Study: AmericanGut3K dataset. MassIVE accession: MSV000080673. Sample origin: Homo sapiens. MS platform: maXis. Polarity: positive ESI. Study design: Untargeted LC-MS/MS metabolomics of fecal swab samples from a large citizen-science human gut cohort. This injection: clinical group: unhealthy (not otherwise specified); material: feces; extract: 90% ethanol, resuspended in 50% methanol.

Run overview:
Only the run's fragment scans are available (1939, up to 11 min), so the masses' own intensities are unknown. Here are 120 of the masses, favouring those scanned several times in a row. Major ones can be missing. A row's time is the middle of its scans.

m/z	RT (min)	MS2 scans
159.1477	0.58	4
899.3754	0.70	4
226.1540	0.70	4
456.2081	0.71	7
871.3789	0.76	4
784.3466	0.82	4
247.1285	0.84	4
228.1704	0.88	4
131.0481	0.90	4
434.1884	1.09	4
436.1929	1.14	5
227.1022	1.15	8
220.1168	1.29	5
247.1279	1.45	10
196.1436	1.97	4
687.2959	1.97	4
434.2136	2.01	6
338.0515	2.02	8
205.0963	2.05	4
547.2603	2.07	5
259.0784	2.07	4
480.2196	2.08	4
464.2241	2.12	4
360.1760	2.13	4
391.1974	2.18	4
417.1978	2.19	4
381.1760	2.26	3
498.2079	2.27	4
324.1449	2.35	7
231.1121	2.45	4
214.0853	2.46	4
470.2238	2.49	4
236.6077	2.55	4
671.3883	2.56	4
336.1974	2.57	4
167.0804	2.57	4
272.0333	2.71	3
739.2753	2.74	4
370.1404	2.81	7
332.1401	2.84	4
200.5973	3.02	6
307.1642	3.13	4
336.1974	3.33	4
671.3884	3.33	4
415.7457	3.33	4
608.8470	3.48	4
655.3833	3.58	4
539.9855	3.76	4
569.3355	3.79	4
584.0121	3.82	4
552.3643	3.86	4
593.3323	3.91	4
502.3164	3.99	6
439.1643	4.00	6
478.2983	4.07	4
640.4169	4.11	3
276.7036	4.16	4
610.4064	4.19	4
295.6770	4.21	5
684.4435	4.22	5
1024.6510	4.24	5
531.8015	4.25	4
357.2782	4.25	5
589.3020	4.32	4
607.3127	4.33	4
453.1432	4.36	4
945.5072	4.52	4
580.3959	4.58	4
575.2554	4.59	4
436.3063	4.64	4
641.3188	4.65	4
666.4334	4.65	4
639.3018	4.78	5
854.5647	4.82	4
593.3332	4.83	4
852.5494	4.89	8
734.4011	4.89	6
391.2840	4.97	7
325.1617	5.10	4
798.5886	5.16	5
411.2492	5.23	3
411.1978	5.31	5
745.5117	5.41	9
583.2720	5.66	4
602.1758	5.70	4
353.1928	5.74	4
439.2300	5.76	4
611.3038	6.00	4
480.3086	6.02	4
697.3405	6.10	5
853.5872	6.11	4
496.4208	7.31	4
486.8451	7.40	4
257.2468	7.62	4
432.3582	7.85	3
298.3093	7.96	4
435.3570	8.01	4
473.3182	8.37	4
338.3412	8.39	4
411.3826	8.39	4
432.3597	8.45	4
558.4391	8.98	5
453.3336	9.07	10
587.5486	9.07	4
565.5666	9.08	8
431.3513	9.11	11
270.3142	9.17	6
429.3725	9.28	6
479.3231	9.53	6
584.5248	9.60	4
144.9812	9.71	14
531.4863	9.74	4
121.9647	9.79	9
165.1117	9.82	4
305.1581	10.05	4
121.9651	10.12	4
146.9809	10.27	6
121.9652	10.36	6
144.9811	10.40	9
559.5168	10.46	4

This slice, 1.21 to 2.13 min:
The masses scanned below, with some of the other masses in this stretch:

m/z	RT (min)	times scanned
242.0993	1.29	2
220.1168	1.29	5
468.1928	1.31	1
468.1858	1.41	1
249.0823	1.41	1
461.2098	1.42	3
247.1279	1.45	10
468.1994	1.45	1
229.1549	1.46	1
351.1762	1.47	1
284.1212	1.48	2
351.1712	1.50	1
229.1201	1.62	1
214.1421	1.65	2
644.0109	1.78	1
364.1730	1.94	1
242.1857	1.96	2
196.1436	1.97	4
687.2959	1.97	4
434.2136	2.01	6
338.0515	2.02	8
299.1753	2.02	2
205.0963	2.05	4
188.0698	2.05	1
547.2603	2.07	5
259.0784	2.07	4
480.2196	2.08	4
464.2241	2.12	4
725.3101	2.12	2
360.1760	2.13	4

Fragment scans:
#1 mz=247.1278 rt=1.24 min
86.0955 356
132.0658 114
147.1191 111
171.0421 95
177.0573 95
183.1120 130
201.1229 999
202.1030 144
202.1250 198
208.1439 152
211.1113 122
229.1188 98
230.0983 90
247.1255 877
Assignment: Ion formula probably C10H19N2O5+. Class: Carboxylic acids and derivatives.
Annotated peaks:
  86.0955 = C5H12N+ loss of C5H7NO5
  132.0658 = C5H10NO3+ loss of C5H9NO2
  183.1120 = C9H15N2O2+ loss of CH2O2 + H2O
  201.1229 = C9H17N2O3+ loss of CH2O2
  229.1188 = C10H17N2O4+ loss of H2O
  247.1255 = C10H19N2O5+ (precursor)

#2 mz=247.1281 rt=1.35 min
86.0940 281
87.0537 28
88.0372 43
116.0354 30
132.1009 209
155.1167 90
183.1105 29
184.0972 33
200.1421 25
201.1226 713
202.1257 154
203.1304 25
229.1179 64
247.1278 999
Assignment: Ion C10H19N2O5+, likely [M+H]+ of C10H18N2O5; structure open.
Annotated peaks:
  132.1009 = C6H14NO2+ loss of C4H5NO3
  155.1167 = C8H15N2O+ loss of C2H4O4
  183.1105 = C9H15N2O2+ loss of CH2O2 + H2O
  184.0972 = C9H14NO3+ loss of CH5NO2
  201.1226 = C9H17N2O3+ loss of CH2O2
  229.1179 = C10H17N2O4+ loss of H2O
  247.1278 = C10H19N2O5+ (precursor)
Structure candidates for C10H18N2O5 [M+H]+, most likely first:
  beta-Aspartylleucine, CC(C)CC(NC(=O)CC(N)C(=O)O)C(=O)O (0.17)
  beta-Asp-Ile, CCC(C)C(NC(=O)CC(N)C(=O)O)C(=O)O (0.11)
  Asp-Ile, CCC(C)C(NC(=O)C(N)CC(=O)O)C(=O)O (0.06)
  aspartylleucine, CC(C)CC(NC(=O)C(N)CC(=O)O)C(=O)O (0.04)
  other (0.62)

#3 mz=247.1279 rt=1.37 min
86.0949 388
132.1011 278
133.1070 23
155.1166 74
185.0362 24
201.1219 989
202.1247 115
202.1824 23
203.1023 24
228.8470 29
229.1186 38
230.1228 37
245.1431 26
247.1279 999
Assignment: Ion C10H19N2O5+, likely [M+H]+ of C10H18N2O5; structure open.
Annotated peaks:
  86.0949 = C5H12N+ loss of C5H7NO5
  132.1011 = C6H14NO2+ loss of C4H5NO3
  155.1166 = C8H15N2O+ loss of C2H4O4
  201.1219 = C9H17N2O3+ loss of CH2O2
  247.1279 = C10H19N2O5+ (precursor)
Structure candidates for C10H18N2O5 [M+H]+, most likely first:
  beta-Aspartylleucine, CC(C)CC(NC(=O)CC(N)C(=O)O)C(=O)O (0.17)
  beta-Asp-Ile, CCC(C)C(NC(=O)CC(N)C(=O)O)C(=O)O (0.11)
  Asp-Ile, CCC(C)C(NC(=O)C(N)CC(=O)O)C(=O)O (0.06)
  aspartylleucine, CC(C)CC(NC(=O)C(N)CC(=O)O)C(=O)O (0.04)
  other (0.62)

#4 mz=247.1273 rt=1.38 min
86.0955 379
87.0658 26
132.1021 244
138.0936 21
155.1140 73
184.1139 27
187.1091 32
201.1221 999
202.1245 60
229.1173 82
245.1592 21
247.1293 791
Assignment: Ion C10H19N2O5+, likely [M+H]+ of C10H18N2O5; structure open.
Annotated peaks:
  86.0955 = C5H12N+ loss of C5H7NO5
  132.1021 = C6H14NO2+ loss of C4H5NO3
  201.1221 = C9H17N2O3+ loss of CH2O2
  229.1173 = C10H17N2O4+ loss of H2O
  247.1293 = C10H19N2O5+ (precursor)
Structure candidates for C10H18N2O5 [M+H]+, most likely first:
  beta-Aspartylleucine, CC(C)CC(NC(=O)CC(N)C(=O)O)C(=O)O (0.17)
  beta-Asp-Ile, CCC(C)C(NC(=O)CC(N)C(=O)O)C(=O)O (0.11)
  Asp-Ile, CCC(C)C(NC(=O)C(N)CC(=O)O)C(=O)O (0.06)
  aspartylleucine, CC(C)CC(NC(=O)C(N)CC(=O)O)C(=O)O (0.04)
  other (0.62)

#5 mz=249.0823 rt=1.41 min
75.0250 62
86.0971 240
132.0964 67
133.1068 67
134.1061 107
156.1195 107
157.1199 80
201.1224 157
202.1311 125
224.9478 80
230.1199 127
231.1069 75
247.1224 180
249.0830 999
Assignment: Ion formula probably C10H14N2NaO4+. This ion alone may not settle the call.

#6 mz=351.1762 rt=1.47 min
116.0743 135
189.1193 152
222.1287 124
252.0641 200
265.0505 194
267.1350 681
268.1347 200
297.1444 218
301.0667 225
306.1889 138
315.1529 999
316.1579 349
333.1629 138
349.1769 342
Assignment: Neutral losses: H2O to 333.1629, 2 H2O to 315.1529, 3 H2O to 297.1444. No formula scored well. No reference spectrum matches.

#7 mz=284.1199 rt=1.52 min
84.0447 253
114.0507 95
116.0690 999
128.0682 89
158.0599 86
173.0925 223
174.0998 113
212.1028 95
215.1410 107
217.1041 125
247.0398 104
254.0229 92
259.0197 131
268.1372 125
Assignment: Small ions: 116.0690 C5H10NO2+, 84.0447 C4H6NO+. No formula scored well. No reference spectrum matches.

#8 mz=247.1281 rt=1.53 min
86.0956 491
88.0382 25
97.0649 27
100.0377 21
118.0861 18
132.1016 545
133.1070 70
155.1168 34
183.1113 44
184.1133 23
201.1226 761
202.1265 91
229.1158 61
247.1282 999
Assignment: Ion C10H19N2O5+, likely [M+H]+ of C10H18N2O5; structure open.
Annotated peaks:
  86.0956 = C5H12N+ loss of C5H7NO5
  132.1016 = C6H14NO2+ loss of C4H5NO3
  155.1168 = C8H15N2O+ loss of C2H4O4
  183.1113 = C9H15N2O2+ loss of CH2O2 + H2O
  201.1226 = C9H17N2O3+ loss of CH2O2
  229.1158 = C10H17N2O4+ loss of H2O
  247.1282 = C10H19N2O5+ (precursor)
Structure candidates for C10H18N2O5 [M+H]+, most likely first:
  beta-Aspartylleucine, CC(C)CC(NC(=O)CC(N)C(=O)O)C(=O)O (0.17)
  beta-Asp-Ile, CCC(C)C(NC(=O)CC(N)C(=O)O)C(=O)O (0.11)
  Asp-Ile, CCC(C)C(NC(=O)C(N)CC(=O)O)C(=O)O (0.06)
  aspartylleucine, CC(C)CC(NC(=O)C(N)CC(=O)O)C(=O)O (0.04)
  other (0.62)

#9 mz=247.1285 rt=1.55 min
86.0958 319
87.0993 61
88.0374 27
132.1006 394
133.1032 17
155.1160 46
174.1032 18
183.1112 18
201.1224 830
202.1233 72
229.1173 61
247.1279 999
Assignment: Ion C10H19N2O5+, likely [M+H]+ of C10H18N2O5; structure open.
Annotated peaks:
  86.0958 = C5H12N+ loss of C5H7NO5
  132.1006 = C6H14NO2+ loss of C4H5NO3
  155.1160 = C8H15N2O+ loss of C2H4O4
  201.1224 = C9H17N2O3+ loss of CH2O2
  229.1173 = C10H17N2O4+ loss of H2O
  247.1279 = C10H19N2O5+ (precursor)
Structure candidates for C10H18N2O5 [M+H]+, most likely first:
  beta-Aspartylleucine, CC(C)CC(NC(=O)CC(N)C(=O)O)C(=O)O (0.17)
  beta-Asp-Ile, CCC(C)C(NC(=O)CC(N)C(=O)O)C(=O)O (0.11)
  Asp-Ile, CCC(C)C(NC(=O)C(N)CC(=O)O)C(=O)O (0.06)
  aspartylleucine, CC(C)CC(NC(=O)C(N)CC(=O)O)C(=O)O (0.04)
  other (0.62)

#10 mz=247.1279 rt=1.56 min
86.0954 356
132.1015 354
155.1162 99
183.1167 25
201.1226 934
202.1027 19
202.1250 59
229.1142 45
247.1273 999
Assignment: Ion C10H19N2O5+, likely [M+H]+ of C10H18N2O5; structure open.
Annotated peaks:
  86.0954 = C5H12N+ loss of C5H7NO5
  132.1015 = C6H14NO2+ loss of C4H5NO3
  155.1162 = C8H15N2O+ loss of C2H4O4
  201.1226 = C9H17N2O3+ loss of CH2O2
  247.1273 = C10H19N2O5+ (precursor)
Structure candidates for C10H18N2O5 [M+H]+, most likely first:
  beta-Aspartylleucine, CC(C)CC(NC(=O)CC(N)C(=O)O)C(=O)O (0.17)
  beta-Asp-Ile, CCC(C)C(NC(=O)CC(N)C(=O)O)C(=O)O (0.11)
  Asp-Ile, CCC(C)C(NC(=O)C(N)CC(=O)O)C(=O)O (0.06)
  aspartylleucine, CC(C)CC(NC(=O)C(N)CC(=O)O)C(=O)O (0.04)
  other (0.62)

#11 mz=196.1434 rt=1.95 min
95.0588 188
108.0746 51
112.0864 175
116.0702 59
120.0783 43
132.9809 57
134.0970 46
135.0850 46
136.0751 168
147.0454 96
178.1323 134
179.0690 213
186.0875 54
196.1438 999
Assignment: Composition C10H18N3O+; not identified further. This scan alone may not settle the call.

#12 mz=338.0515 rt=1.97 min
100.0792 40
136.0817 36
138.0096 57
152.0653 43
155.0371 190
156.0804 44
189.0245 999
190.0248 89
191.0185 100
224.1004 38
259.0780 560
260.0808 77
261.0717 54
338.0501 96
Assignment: C8H15N7O2S3, seen as [M+H]+; assigned to famotidine, NC(N)=Nc1nc(CSCCC(N)=NS(N)(=O)=O)cs1. Class: Azoles.
Annotated peaks:
  155.0371 = C5H7N4S+ (piece *Cc1csc(N=C(N)N)n1)
  189.0245 = C5H9N4S2+ (piece *SCc1csc(N=C(N)N)n1)
  259.0780 = C8H15N6S2+ (piece *N=C(N)CCSCc1csc(N=C(N)N)n1)
  338.0501 = C8H16N7O2S3+ (precursor)
Structure candidates for C8H15N7O2S3 [M+H]+, most likely first:
  famotidine, NC(N)=Nc1nc(CSCCC(N)=NS(N)(=O)=O)cs1 (0.91)
  other (0.09)

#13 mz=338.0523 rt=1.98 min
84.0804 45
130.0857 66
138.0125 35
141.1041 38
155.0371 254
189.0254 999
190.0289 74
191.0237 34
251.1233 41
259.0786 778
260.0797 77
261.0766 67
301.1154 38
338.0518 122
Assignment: C8H15N7O2S3, seen as [M+H]+; assigned to famotidine, NC(N)=Nc1nc(CSCCC(N)=NS(N)(=O)=O)cs1. Class: Azoles.
Annotated peaks:
  155.0371 = C5H7N4S+ (piece *Cc1csc(N=C(N)N)n1)
  189.0254 = C5H9N4S2+ (piece *SCc1csc(N=C(N)N)n1)
  259.0786 = C8H15N6S2+ (piece *N=C(N)CCSCc1csc(N=C(N)N)n1)
  338.0518 = C8H16N7O2S3+ (precursor)
Structure candidates for C8H15N7O2S3 [M+H]+, most likely first:
  famotidine, NC(N)=Nc1nc(CSCCC(N)=NS(N)(=O)=O)cs1 (0.91)
  other (0.09)

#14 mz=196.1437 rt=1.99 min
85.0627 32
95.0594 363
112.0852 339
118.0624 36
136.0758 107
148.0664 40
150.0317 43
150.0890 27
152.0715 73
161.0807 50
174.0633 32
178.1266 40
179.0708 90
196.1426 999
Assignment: Ion C10H18N3O+, likely [M+H]+ of C10H17N3O; structure open.
Annotated peaks:
  95.0594 = C5H7N2+ loss of C5H11NO
  112.0852 = C5H10N3+ loss of C5H8O
  136.0758 = C8H10NO+ loss of C2H8N2
  196.1426 = C10H18N3O+ (precursor)
Structure candidates for C10H17N3O [M+H]+, most likely first:
  histamine-C5:0, CCCCC(=O)NCCc1ncc[nH]1 (0.13)
  N-[2-(1H-imidazol-4-yl)ethyl]-3-methylbutanamide, CC(C)CC(=O)NCCc1c[nH]cn1 (0.11)
  other (0.76)

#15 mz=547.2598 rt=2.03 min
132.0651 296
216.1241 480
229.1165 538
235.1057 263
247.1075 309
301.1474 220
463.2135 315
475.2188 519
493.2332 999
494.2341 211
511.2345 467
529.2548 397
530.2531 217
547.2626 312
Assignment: Neutral losses: 2 H2O to 511.2345. Small ions: 132.0651 C5H10NO3+. No formula scored well. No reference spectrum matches.

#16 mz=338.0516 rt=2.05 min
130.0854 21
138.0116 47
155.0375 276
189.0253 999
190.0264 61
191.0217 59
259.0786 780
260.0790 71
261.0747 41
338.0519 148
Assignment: C8H15N7O2S3, seen as [M+H]+; assigned to famotidine, NC(N)=Nc1nc(CSCCC(N)=NS(N)(=O)=O)cs1. Class: Azoles.
Annotated peaks:
  138.0116 = C5H4N3S+
  155.0375 = C5H7N4S+ (piece *Cc1csc(N=C(N)N)n1)
  189.0253 = C5H9N4S2+ (piece *SCc1csc(N=C(N)N)n1)
  259.0786 = C8H15N6S2+ (piece *N=C(N)CCSCc1csc(N=C(N)N)n1)
  338.0519 = C8H16N7O2S3+ (precursor)
Structure candidates for C8H15N7O2S3 [M+H]+, most likely first:
  famotidine, NC(N)=Nc1nc(CSCCC(N)=NS(N)(=O)=O)cs1 (0.94)
  other (0.06)

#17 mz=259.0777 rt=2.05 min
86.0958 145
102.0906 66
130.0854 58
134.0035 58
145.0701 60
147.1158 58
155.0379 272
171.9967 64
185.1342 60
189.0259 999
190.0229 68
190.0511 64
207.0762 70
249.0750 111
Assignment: Ion formula probably C8H15N6S2+.
Annotated peaks:
  86.0958 = C5H12N+ loss of C3H3N5S2
  155.0379 = C5H7N4S+ loss of C3H8N2S
  189.0259 = C5H9N4S2+ loss of C3H6N2
Structure candidates for C8H14N6S2 [M+H]+, most likely first:
  N=C(N)CCSCc1csc(N=C(N)N)n1 (0.39)
  other (0.61)

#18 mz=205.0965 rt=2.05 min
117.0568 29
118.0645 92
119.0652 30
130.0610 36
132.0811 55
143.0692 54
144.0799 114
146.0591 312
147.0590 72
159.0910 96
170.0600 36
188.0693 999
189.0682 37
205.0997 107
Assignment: Level 2: Tryptophan | C11H12N2O2 | [M+H]+ | NC(Cc1c[nH]c2ccccc12)C(=O)O The spectrum does not separate it from O=C(O)CNCc1c[nH]c2ccccc12. Belongs to Indoles and derivatives.
Annotated peaks:
  118.0645 = C8H8N+ loss of C3H5NO2
  132.0811 = C9H10N+ loss of C2H3NO2
  144.0799 = C10H10N+ loss of CH3NO2
  146.0591 = C9H8NO+ loss of C2H5NO
  159.0910 = C10H11N2+ loss of CH2O2
  170.0600 = C11H8NO+ loss of H2O + NH3
  188.0693 = C11H10NO2+ loss of NH3

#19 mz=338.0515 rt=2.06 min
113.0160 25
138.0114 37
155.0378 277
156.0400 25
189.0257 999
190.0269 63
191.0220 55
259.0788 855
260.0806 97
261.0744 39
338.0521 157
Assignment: C8H15N7O2S3, seen as [M+H]+; assigned to famotidine, NC(N)=Nc1nc(CSCCC(N)=NS(N)(=O)=O)cs1. Class: Azoles.
Annotated peaks:
  155.0378 = C5H7N4S+ (piece *Cc1csc(N=C(N)N)n1)
  189.0257 = C5H9N4S2+ (piece *SCc1csc(N=C(N)N)n1)
  259.0788 = C8H15N6S2+ (piece *N=C(N)CCSCc1csc(N=C(N)N)n1)
  338.0521 = C8H16N7O2S3+ (precursor)
Structure candidates for C8H15N7O2S3 [M+H]+, most likely first:
  famotidine, NC(N)=Nc1nc(CSCCC(N)=NS(N)(=O)=O)cs1 (0.94)
  other (0.06)

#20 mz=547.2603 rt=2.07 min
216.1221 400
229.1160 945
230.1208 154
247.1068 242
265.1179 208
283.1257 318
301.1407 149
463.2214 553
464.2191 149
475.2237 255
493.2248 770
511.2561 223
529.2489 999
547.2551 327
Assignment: Neutral losses: H2O to 529.2489, 3 H2O to 493.2248. Ranked ion formulas (unconfirmed): C32H39N2O4S+, score 0.21; C26H40N2NaO9+, score 0.20; C24H43N4O6S2+, score 0.09. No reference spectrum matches.

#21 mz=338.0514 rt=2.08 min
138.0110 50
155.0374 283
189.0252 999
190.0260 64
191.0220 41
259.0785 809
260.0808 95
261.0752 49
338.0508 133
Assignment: C8H15N7O2S3, seen as [M+H]+; assigned to famotidine, NC(N)=Nc1nc(CSCCC(N)=NS(N)(=O)=O)cs1. Class: Azoles.
Annotated peaks:
  138.0110 = C5H4N3S+
  155.0374 = C5H7N4S+ (piece *Cc1csc(N=C(N)N)n1)
  189.0252 = C5H9N4S2+ (piece *SCc1csc(N=C(N)N)n1)
  259.0785 = C8H15N6S2+ (piece *N=C(N)CCSCc1csc(N=C(N)N)n1)
  338.0508 = C8H16N7O2S3+ (precursor)
Structure candidates for C8H15N7O2S3 [M+H]+, most likely first:
  famotidine, NC(N)=Nc1nc(CSCCC(N)=NS(N)(=O)=O)cs1 (0.94)
  other (0.06)

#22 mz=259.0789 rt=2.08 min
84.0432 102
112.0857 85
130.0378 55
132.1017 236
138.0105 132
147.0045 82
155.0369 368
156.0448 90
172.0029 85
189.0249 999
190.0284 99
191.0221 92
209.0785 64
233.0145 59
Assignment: Ion C8H15N6S2+, likely [M+H]+ of C8H14N6S2; structure open. Class: Azoles.
Annotated peaks:
  112.0857 = C5H10N3+ loss of C3H5N3S2
  130.0378 = C7H4N3+
  138.0105 = C5H4N3S+ loss of C3H11N3S
  147.0045 = C4H7N2S2+ loss of C4H8N4
  155.0369 = C5H7N4S+ loss of C3H8N2S
  189.0249 = C5H9N4S2+ loss of C3H6N2
Structure candidates for C8H14N6S2 [M+H]+, most likely first:
  N=C(N)CCSCc1csc(N=C(N)N)n1 (0.48)
  other (0.52)

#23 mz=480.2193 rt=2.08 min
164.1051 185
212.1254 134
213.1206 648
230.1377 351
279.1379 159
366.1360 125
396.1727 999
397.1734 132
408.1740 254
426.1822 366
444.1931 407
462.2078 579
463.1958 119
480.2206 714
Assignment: Ion C19H34N3O11+, likely [M+H]+ of C19H33N3O11; structure open. This scan alone may not settle the call.
Annotated peaks:
  164.1051 = C10H14NO+
  212.1254 = C11H18NO3+
  213.1206 = C10H17N2O3+
  230.1377 = C11H20NO4+
  366.1360 = C14H24NO10+ loss of C5H10N2O
  396.1727 = C18H26N3O7+
  408.1740 = C19H26N3O7+
  444.1931 = C19H30N3O9+ loss of 2 H2O
  462.2078 = C19H32N3O10+ loss of H2O
  480.2206 = C19H34N3O11+ (precursor)

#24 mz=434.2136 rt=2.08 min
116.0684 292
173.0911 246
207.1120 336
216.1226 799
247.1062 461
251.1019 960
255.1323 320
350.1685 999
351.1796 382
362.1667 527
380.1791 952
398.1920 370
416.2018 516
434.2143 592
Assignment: Ion C18H32N3O9+, likely [M+H]+ of C18H31N3O9; structure open.
Annotated peaks:
  173.0911 = C7H13N2O3+
  207.1120 = C11H15N2O2+
  216.1226 = C10H18NO4+
  255.1323 = C12H19N2O4+ loss of C6H13NO5
  350.1685 = C17H24N3O5+
  380.1791 = C18H26N3O6+ loss of 3 H2O
  398.1920 = C18H28N3O7+ loss of 2 H2O
  416.2018 = C18H30N3O8+ loss of H2O
Structure candidates for C18H31N3O9 [M+H]+, most likely first:
  CC(C)C(NCC(=O)C(O)C(O)C(O)CO)C(=O)NCC(=O)N1CCCC1C(=O)O (in silico) (0.15)
  other (0.85)

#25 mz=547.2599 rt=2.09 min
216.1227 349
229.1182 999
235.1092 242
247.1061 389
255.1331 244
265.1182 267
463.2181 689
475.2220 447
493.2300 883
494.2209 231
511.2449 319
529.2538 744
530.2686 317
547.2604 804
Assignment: Neutral losses: 3 H2O to 493.2300. No formula scored well. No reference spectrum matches.

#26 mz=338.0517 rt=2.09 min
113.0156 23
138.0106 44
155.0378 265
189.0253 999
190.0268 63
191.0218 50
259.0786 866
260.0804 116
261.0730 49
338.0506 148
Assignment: C8H15N7O2S3, seen as [M+H]+; assigned to famotidine, NC(N)=Nc1nc(CSCCC(N)=NS(N)(=O)=O)cs1. Class: Azoles.
Annotated peaks:
  138.0106 = C5H4N3S+
  155.0378 = C5H7N4S+ (piece *Cc1csc(N=C(N)N)n1)
  189.0253 = C5H9N4S2+ (piece *SCc1csc(N=C(N)N)n1)
  259.0786 = C8H15N6S2+ (piece *N=C(N)CCSCc1csc(N=C(N)N)n1)
  338.0506 = C8H16N7O2S3+ (precursor)
Structure candidates for C8H15N7O2S3 [M+H]+, most likely first:
  famotidine, NC(N)=Nc1nc(CSCCC(N)=NS(N)(=O)=O)cs1 (0.94)
  other (0.06)

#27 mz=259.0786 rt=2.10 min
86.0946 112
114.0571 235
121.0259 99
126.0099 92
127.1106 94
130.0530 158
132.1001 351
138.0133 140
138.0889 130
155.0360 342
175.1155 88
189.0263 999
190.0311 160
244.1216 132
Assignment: Likely N=C(N)CCSCc1csc(N=C(N)N)n1 (C8H14N6S2, [M+H]+). Class: Azoles.
Annotated peaks:
  86.0946 = C5H12N+ loss of C3H3N5S2
  126.0099 = C4H4N3S+ loss of C4H11N3S
  189.0263 = C5H9N4S2+ (piece *SCc1csc(N=C(N)N)n1)
Structure candidates for C8H14N6S2 [M+H]+, most likely first:
  N=C(N)CCSCc1csc(N=C(N)N)n1 (0.70)
  other (0.30)

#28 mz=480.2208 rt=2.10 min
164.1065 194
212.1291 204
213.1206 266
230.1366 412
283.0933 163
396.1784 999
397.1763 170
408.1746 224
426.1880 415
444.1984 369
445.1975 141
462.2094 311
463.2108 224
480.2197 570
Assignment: Ion C19H34N3O11+, likely [M+H]+ of C19H33N3O11; structure open.
Annotated peaks:
  164.1065 = C10H14NO+
  213.1206 = C10H17N2O3+
  230.1366 = C11H20NO4+
  397.1763 = C15H29N2O10+ loss of C4H5NO
  408.1746 = C19H26N3O7+
  426.1880 = C19H28N3O8+ loss of 3 H2O
  444.1984 = C19H30N3O9+ loss of 2 H2O
  462.2094 = C19H32N3O10+ loss of H2O
  480.2197 = C19H34N3O11+ (precursor)
Structure candidates for C19H33N3O11 [M+H]+, most likely first:
  CC(C)CC(NCC(=O)C(O)C(O)C(O)CO)C(=O)NC(CC(=O)O)C(=O)NC(C)C(=O)O (in silico) (0.12)
  other (0.88)

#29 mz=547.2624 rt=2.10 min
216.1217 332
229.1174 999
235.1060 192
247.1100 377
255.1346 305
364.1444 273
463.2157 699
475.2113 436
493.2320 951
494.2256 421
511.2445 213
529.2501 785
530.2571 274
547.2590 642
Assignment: Neutral losses: H2O to 529.2501, 3 H2O to 493.2320. Ranked ion formulas (unconfirmed): C28H39N2O9+, score 0.25. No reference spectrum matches.

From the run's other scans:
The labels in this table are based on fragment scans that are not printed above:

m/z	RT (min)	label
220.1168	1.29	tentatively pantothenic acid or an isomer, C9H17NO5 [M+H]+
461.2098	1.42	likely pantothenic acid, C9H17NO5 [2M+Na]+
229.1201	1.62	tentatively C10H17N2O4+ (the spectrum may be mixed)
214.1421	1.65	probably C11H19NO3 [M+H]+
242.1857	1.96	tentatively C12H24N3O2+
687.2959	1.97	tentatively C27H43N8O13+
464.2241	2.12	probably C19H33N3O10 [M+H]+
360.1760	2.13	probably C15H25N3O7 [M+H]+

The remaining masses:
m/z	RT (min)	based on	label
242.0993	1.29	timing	probably [M+Na]+ of the molecule that gives 220.1168 (tentatively pantothenic acid or an isomer)
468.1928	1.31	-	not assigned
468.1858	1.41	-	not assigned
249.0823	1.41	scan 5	tentatively C10H14N2NaO4+
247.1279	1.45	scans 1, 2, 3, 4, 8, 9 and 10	probably C10H18N2O5 [M+H]+
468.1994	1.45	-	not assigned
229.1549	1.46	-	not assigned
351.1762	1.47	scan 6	not assigned
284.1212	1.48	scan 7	not assigned
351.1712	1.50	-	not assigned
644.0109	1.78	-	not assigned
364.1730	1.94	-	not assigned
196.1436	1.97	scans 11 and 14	probably C10H17N3O [M+H]+
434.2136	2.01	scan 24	probably C18H31N3O9 [M+H]+
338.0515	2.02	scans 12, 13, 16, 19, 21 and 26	famotidine, C8H15N7O2S3 [M+H]+
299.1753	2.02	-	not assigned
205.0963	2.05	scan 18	putatively Tryptophan or an isomer, C11H12N2O2 [M+H]+
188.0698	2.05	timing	probably [M+H-NH3]+ of the molecule that gives 205.0963 (putatively Tryptophan or an isomer)
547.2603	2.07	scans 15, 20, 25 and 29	not assigned
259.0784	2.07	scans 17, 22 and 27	likely N=C(N)CCSCc1csc(N=C(N)N)n1, C8H14N6S2 [M+H]+
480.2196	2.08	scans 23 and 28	probably C19H33N3O11 [M+H]+
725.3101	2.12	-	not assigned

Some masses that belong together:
- At 1.29 min, 2 masses probably come from one molecule, tentatively pantothenic acid or an isomer (C9H17NO5): 220.1168 [M+H]+ and 242.0993 [M+Na]+.
- At 2.05 min, 2 masses probably come from one molecule, putatively Tryptophan or an isomer (C11H12N2O2): 205.0963 [M+H]+ and 188.0698 [M+H-NH3]+.